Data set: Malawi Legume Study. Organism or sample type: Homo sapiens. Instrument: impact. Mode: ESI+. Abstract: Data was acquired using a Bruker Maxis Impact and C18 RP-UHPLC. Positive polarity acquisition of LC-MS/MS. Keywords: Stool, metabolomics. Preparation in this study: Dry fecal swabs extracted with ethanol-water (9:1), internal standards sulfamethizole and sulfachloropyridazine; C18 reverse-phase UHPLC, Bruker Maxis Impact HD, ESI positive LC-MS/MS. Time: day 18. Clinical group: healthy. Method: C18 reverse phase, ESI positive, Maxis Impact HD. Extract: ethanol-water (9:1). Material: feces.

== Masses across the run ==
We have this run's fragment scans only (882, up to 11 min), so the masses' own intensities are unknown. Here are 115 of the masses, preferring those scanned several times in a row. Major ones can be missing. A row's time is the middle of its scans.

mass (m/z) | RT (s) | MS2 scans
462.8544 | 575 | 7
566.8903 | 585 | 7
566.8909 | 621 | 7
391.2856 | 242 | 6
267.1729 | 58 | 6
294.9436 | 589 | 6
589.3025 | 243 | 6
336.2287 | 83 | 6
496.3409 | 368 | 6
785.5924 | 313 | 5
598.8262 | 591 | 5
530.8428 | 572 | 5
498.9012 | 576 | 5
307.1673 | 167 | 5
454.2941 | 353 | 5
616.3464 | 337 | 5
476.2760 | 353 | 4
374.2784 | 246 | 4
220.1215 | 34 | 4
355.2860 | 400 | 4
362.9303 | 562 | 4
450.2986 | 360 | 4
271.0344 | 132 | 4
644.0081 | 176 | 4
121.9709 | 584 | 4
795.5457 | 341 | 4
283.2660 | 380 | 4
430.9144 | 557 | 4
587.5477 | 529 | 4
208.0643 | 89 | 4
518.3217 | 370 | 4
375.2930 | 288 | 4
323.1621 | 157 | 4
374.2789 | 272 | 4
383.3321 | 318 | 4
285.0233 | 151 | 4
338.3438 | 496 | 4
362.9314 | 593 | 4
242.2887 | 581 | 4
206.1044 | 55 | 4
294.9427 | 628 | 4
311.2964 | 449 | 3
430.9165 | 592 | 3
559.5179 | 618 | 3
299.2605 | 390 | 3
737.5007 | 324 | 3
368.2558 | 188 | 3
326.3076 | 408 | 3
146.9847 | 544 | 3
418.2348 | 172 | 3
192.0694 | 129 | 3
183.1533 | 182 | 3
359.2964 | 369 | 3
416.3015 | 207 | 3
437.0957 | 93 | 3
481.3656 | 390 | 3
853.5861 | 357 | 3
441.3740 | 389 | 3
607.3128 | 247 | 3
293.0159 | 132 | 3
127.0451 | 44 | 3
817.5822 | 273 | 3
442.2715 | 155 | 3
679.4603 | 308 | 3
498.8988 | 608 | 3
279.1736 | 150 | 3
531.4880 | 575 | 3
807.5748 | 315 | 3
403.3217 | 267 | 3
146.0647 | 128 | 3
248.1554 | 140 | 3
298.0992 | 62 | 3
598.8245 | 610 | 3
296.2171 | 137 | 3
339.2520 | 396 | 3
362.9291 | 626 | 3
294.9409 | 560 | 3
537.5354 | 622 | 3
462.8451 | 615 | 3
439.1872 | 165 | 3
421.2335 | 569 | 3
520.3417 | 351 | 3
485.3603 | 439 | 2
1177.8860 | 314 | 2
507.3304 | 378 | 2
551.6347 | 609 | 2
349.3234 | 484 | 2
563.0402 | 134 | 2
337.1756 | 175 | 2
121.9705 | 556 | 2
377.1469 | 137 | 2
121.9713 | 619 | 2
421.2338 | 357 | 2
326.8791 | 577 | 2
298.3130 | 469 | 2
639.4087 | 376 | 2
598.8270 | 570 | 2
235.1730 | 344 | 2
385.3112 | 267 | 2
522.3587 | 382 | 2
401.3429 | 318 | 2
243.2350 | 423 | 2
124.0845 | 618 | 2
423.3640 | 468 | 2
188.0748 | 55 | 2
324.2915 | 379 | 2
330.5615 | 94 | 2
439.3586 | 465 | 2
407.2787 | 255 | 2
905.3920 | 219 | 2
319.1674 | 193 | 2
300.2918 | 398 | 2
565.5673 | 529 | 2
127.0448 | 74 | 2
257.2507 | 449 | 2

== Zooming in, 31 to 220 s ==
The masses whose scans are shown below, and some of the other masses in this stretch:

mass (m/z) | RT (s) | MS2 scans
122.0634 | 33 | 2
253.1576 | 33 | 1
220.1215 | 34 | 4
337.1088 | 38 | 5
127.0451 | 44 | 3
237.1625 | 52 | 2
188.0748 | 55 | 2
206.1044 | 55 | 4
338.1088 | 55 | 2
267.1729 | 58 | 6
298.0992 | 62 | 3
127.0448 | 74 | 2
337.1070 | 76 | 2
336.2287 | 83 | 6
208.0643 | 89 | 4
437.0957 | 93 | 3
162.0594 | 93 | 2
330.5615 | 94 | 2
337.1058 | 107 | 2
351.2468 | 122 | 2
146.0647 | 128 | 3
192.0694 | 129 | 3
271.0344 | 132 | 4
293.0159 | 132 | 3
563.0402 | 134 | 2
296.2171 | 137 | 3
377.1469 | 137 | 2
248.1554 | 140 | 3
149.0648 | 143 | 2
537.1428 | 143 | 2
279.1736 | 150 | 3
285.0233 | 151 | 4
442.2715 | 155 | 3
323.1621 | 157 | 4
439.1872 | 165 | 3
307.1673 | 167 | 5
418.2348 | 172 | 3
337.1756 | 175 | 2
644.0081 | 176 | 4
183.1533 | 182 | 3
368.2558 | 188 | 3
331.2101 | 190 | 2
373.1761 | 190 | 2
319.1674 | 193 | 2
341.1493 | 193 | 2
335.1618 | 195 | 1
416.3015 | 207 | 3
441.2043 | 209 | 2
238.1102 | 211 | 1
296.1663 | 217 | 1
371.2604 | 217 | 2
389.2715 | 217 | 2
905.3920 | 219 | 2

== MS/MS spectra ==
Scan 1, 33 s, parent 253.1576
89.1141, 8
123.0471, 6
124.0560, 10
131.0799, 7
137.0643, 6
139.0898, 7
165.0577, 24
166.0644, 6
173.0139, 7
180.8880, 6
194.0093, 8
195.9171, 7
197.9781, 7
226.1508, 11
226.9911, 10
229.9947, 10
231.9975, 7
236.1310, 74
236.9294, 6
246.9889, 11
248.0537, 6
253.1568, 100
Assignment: Formula candidates: C10H25N2O3S+, score 0.10. Neutral losses: NH3 to 236.1310.

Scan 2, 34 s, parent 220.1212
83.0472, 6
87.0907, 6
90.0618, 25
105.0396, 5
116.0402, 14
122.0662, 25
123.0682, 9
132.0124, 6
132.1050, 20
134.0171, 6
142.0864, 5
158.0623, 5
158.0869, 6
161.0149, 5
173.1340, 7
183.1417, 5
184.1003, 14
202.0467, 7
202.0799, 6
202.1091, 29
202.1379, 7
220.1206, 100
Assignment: Neutral losses: 2 H2O to 184.1003. Fragments with one fitting formula: 87.0907 C4H11N2+.

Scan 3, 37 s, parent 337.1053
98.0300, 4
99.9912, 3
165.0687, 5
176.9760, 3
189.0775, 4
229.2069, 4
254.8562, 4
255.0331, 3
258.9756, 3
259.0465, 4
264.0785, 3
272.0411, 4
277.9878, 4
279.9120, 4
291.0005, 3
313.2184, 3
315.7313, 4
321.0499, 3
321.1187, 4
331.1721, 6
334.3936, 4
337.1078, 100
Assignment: Ion formula probably C18H18NaO5+. This ion alone may not settle the call.

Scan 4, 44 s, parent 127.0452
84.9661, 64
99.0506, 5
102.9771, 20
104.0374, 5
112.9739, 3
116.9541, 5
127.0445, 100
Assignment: Likely inorganic or metal-containing ion. Confidence 0.80.

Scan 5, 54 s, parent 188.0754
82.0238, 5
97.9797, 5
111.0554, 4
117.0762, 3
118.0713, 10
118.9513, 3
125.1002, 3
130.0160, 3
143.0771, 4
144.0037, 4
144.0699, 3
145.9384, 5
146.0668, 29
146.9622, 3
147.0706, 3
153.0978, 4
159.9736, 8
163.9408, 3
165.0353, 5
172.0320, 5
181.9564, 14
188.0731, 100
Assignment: Ion formula probably C8H14NO2S+. This scan alone may not settle the call.

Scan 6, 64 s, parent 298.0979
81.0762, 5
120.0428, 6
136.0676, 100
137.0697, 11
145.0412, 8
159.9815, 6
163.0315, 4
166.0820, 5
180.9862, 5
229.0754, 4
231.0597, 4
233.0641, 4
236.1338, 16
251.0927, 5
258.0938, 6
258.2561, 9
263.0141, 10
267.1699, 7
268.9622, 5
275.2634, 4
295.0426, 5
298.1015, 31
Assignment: Ion formula probably C11H16N5O3S+. Confidence 0.86. Likely class: Benzene and substituted derivatives.
Candidates for C11H15N5O3S [M+H]+, with the chance of each:
0.10 5'-methylthioadenosine, CSCC1OC(n2cnc3c(N)ncnc32)C(O)C1O
0.90 none of these
Fragment ions:
229.0754 = C8H13N4O2S+ (C3H3NO lost)
163.0315 = C8H7N2S+ (C3H9N3O3 lost)
159.9815 = C3H2N3O3S+ (C8H14N2 lost)

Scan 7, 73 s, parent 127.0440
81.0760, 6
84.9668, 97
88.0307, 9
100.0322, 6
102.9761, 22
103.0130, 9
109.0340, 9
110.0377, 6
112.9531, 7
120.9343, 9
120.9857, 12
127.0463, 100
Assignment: Likely inorganic or metal-containing ion. Confidence 0.80.

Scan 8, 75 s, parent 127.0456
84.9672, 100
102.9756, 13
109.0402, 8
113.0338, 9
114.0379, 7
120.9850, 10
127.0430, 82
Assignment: Likely inorganic or metal-containing ion. Confidence 0.80.

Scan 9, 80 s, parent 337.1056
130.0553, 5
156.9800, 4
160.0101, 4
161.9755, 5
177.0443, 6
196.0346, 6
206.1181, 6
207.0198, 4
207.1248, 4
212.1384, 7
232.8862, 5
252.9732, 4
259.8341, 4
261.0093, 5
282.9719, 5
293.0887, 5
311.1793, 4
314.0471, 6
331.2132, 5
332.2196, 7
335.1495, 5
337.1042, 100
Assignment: Ion formula probably C18H18NaO5+. This ion alone may not settle the call.

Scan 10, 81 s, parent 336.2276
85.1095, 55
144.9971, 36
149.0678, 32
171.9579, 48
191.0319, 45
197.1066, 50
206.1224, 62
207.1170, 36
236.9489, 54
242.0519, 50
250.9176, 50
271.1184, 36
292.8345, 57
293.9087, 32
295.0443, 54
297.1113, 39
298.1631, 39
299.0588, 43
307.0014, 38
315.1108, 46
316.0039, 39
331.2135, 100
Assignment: The ion is C18H30N3O3+. This scan alone may not settle the call. Some main peaks are unassigned, so the spectrum may be mixed.

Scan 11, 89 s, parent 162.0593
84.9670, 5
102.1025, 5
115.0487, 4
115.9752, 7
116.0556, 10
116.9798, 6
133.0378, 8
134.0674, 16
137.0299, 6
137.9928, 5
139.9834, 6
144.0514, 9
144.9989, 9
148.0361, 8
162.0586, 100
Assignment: The ion is C6H12NO2S+. This scan alone may not settle the call.

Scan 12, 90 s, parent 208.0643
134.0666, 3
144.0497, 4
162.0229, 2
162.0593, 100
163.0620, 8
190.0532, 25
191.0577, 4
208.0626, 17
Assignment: Ion C7H14NO4S+, likely [M+H]+ of C7H13NO4S; structure open. Confidence 0.77. Likely class: Carboxylic acids and derivatives. This scan alone may not settle the call.
Fragment ions:
208.0626 = precursor
190.0532 = C7H12NO3S+ (H2O lost)
162.0593 = C6H12NO2S+ (CH2O2 lost)

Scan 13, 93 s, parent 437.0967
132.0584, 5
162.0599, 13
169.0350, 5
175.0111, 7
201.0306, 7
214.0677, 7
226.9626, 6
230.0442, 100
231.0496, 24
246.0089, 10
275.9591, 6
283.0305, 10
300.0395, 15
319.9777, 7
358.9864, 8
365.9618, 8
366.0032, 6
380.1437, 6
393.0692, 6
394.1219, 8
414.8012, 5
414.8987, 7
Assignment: Ion formula probably C20H18N2NaO8+. This scan alone may not settle the call. Confidence 0.81.
Fragment ions:
175.0111 = C6H4N2NaO3+
169.0350 = C4H9O7+

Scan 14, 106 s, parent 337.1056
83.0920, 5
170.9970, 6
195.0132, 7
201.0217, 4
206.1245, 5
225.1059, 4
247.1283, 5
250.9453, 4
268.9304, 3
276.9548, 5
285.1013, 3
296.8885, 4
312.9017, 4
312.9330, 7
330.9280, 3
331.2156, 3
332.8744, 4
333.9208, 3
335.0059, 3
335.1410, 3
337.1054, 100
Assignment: The ion is C18H18NaO5+. This ion alone may not settle the call.

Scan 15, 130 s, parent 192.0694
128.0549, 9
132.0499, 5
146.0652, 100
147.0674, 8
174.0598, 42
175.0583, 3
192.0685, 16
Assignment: Ion formula probably C7H14NO3S+. This scan alone may not settle the call.

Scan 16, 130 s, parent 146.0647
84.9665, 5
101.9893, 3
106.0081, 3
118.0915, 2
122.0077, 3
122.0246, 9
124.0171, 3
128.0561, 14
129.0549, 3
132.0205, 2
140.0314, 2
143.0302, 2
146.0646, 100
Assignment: Ion formula probably C6H12NOS+. This scan alone may not settle the call.

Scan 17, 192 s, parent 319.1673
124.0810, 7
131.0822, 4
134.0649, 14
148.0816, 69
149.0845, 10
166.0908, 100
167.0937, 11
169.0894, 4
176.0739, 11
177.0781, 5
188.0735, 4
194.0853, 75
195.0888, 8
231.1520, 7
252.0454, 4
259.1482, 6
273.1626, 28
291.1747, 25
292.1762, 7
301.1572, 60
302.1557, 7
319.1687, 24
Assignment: The ion is C17H23N2O4+. This scan alone may not settle the call. Some main peaks are unassigned, so the spectrum may be mixed.

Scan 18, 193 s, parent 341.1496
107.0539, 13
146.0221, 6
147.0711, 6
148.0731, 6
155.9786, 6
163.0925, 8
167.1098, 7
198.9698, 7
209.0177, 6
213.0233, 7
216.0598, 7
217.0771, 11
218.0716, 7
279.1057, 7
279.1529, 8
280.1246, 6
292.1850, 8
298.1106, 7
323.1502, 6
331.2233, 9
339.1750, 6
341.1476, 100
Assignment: Ion formula probably C17H22N2NaO4+. This scan alone may not settle the call.

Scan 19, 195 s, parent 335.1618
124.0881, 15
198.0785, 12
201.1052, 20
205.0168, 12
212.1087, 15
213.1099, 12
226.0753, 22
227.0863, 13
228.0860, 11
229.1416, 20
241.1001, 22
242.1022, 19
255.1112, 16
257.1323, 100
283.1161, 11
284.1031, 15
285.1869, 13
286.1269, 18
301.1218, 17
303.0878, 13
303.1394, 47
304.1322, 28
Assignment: Ion formula probably C17H23N2O5+. This scan alone may not settle the call. Some main peaks are unassigned, so the spectrum may be mixed.

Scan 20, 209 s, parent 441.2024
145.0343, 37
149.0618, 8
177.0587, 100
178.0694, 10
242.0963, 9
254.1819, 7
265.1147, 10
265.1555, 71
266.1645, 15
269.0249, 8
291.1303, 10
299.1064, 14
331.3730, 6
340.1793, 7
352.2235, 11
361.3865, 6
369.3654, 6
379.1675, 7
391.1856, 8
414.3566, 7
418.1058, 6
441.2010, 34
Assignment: [M+H]+ of C24H28N2O6; probably Diferuloyl putrescine, COc1cc(C=CC(=O)NCCCCNC(=O)C=Cc2ccc(O)c(OC)c2)ccc1O or a near isomer. Confidence 0.75.
Candidates for C24H28N2O6 [M+H]+, with the chance of each:
0.43 Diferuloyl putrescine, COc1cc(C=CC(=O)NCCCCNC(=O)C=Cc2ccc(O)c(OC)c2)ccc1O
0.09 COc1ccc(C=CC(=O)NCCCCNC(=O)C=Cc2ccc(OC)c(O)c2)cc1O
0.48 none of these
Fragment ions:
441.2010 = precursor
391.1856 = C20H27N2O6+ (C4H2 lost)
379.1675 = C22H23N2O4+ (C2H6O2 lost)
299.1064 = C21H15O2+
265.1555 = C14H21N2O3+ (C10H8O3 lost)
242.0963 = C18H12N+

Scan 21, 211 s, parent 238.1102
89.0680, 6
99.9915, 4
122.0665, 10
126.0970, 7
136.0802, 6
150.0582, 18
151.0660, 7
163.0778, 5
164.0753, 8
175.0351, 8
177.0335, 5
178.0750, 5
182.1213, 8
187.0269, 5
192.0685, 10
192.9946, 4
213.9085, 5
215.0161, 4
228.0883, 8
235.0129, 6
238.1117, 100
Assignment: Neutral losses: C2H6O to 192.0685, C2H5NO2 to 163.0778.

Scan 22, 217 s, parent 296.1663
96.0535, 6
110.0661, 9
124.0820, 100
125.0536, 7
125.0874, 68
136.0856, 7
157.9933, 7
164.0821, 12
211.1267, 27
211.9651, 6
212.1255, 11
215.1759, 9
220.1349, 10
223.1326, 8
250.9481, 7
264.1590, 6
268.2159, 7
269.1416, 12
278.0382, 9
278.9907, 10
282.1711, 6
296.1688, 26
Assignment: Ion formula probably C19H22NO2+. This scan alone may not settle the call. Some main peaks are unassigned, so the spectrum may be mixed.

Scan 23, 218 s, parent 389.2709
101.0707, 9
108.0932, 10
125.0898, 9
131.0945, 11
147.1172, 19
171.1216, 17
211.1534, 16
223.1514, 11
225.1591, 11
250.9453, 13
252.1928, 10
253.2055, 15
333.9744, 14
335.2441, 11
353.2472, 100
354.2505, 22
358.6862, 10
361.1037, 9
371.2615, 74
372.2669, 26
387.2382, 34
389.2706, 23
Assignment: Ion formula probably C24H37O4+.

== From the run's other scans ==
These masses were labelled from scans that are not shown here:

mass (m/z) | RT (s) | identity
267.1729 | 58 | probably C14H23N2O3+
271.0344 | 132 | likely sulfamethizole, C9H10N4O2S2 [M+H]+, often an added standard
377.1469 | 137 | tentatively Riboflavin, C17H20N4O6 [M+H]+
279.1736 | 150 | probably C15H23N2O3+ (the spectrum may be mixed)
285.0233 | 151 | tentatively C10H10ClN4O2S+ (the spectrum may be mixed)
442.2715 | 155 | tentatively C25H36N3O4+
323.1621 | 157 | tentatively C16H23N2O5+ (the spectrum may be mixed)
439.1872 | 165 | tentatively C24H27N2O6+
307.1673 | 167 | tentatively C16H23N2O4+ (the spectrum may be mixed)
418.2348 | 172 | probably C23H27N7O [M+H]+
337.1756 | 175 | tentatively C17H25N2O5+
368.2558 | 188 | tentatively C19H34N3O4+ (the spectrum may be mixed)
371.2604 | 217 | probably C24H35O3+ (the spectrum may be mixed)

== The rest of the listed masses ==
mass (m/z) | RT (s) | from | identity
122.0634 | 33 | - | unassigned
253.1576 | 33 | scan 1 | unassigned
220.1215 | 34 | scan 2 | unassigned
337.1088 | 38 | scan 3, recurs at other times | tentatively C18H18NaO5+ (perhaps background, or a peak's tail)
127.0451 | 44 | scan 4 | probably an inorganic or metal-containing ion
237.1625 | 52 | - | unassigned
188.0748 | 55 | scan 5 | tentatively C8H14NO2S+
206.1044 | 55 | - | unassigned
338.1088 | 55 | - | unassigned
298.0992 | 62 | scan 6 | tentatively C11H16N5O3S+
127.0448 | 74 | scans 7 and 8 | probably an inorganic or metal-containing ion
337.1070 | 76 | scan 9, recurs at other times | tentatively C18H18NaO5+ (perhaps background, or a peak's tail)
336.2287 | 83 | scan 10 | probably C18H30N3O3+ (the spectrum may be mixed)
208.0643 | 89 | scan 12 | probably C7H13NO4S [M+H]+
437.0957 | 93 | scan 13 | tentatively C20H18N2NaO8+
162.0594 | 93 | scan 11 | probably C6H12NO2S+
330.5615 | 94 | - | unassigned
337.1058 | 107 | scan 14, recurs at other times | probably C18H18NaO5+ (perhaps background, or a peak's tail)
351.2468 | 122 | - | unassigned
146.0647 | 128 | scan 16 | tentatively C6H12NOS+
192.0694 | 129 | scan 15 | tentatively C7H14NO3S+
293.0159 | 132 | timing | probably [M+Na]+ of the molecule that gives 271.0344 (likely sulfamethizole), often an added standard
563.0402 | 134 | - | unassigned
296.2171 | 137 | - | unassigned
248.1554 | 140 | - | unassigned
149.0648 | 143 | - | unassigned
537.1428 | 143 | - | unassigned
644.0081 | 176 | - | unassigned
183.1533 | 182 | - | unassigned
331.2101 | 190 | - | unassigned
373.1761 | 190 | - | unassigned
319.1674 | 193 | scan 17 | probably C17H23N2O4+ (the spectrum may be mixed)
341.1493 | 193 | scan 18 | tentatively C17H22N2NaO4+
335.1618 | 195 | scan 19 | tentatively C17H23N2O5+ (the spectrum may be mixed)
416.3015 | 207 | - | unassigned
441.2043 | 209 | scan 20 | likely Diferuloyl putrescine or an isomer, C24H28N2O6 [M+H]+
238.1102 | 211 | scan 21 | unassigned
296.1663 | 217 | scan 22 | tentatively C19H22NO2+ (the spectrum may be mixed)
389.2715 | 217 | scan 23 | tentatively C24H37O4+
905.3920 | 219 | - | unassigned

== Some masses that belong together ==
- At 132 s, 2 masses probably come from one molecule, likely sulfamethizole (C9H10N4O2S2), often an added standard: 271.0344 [M+H]+ and 293.0159 [M+Na]+.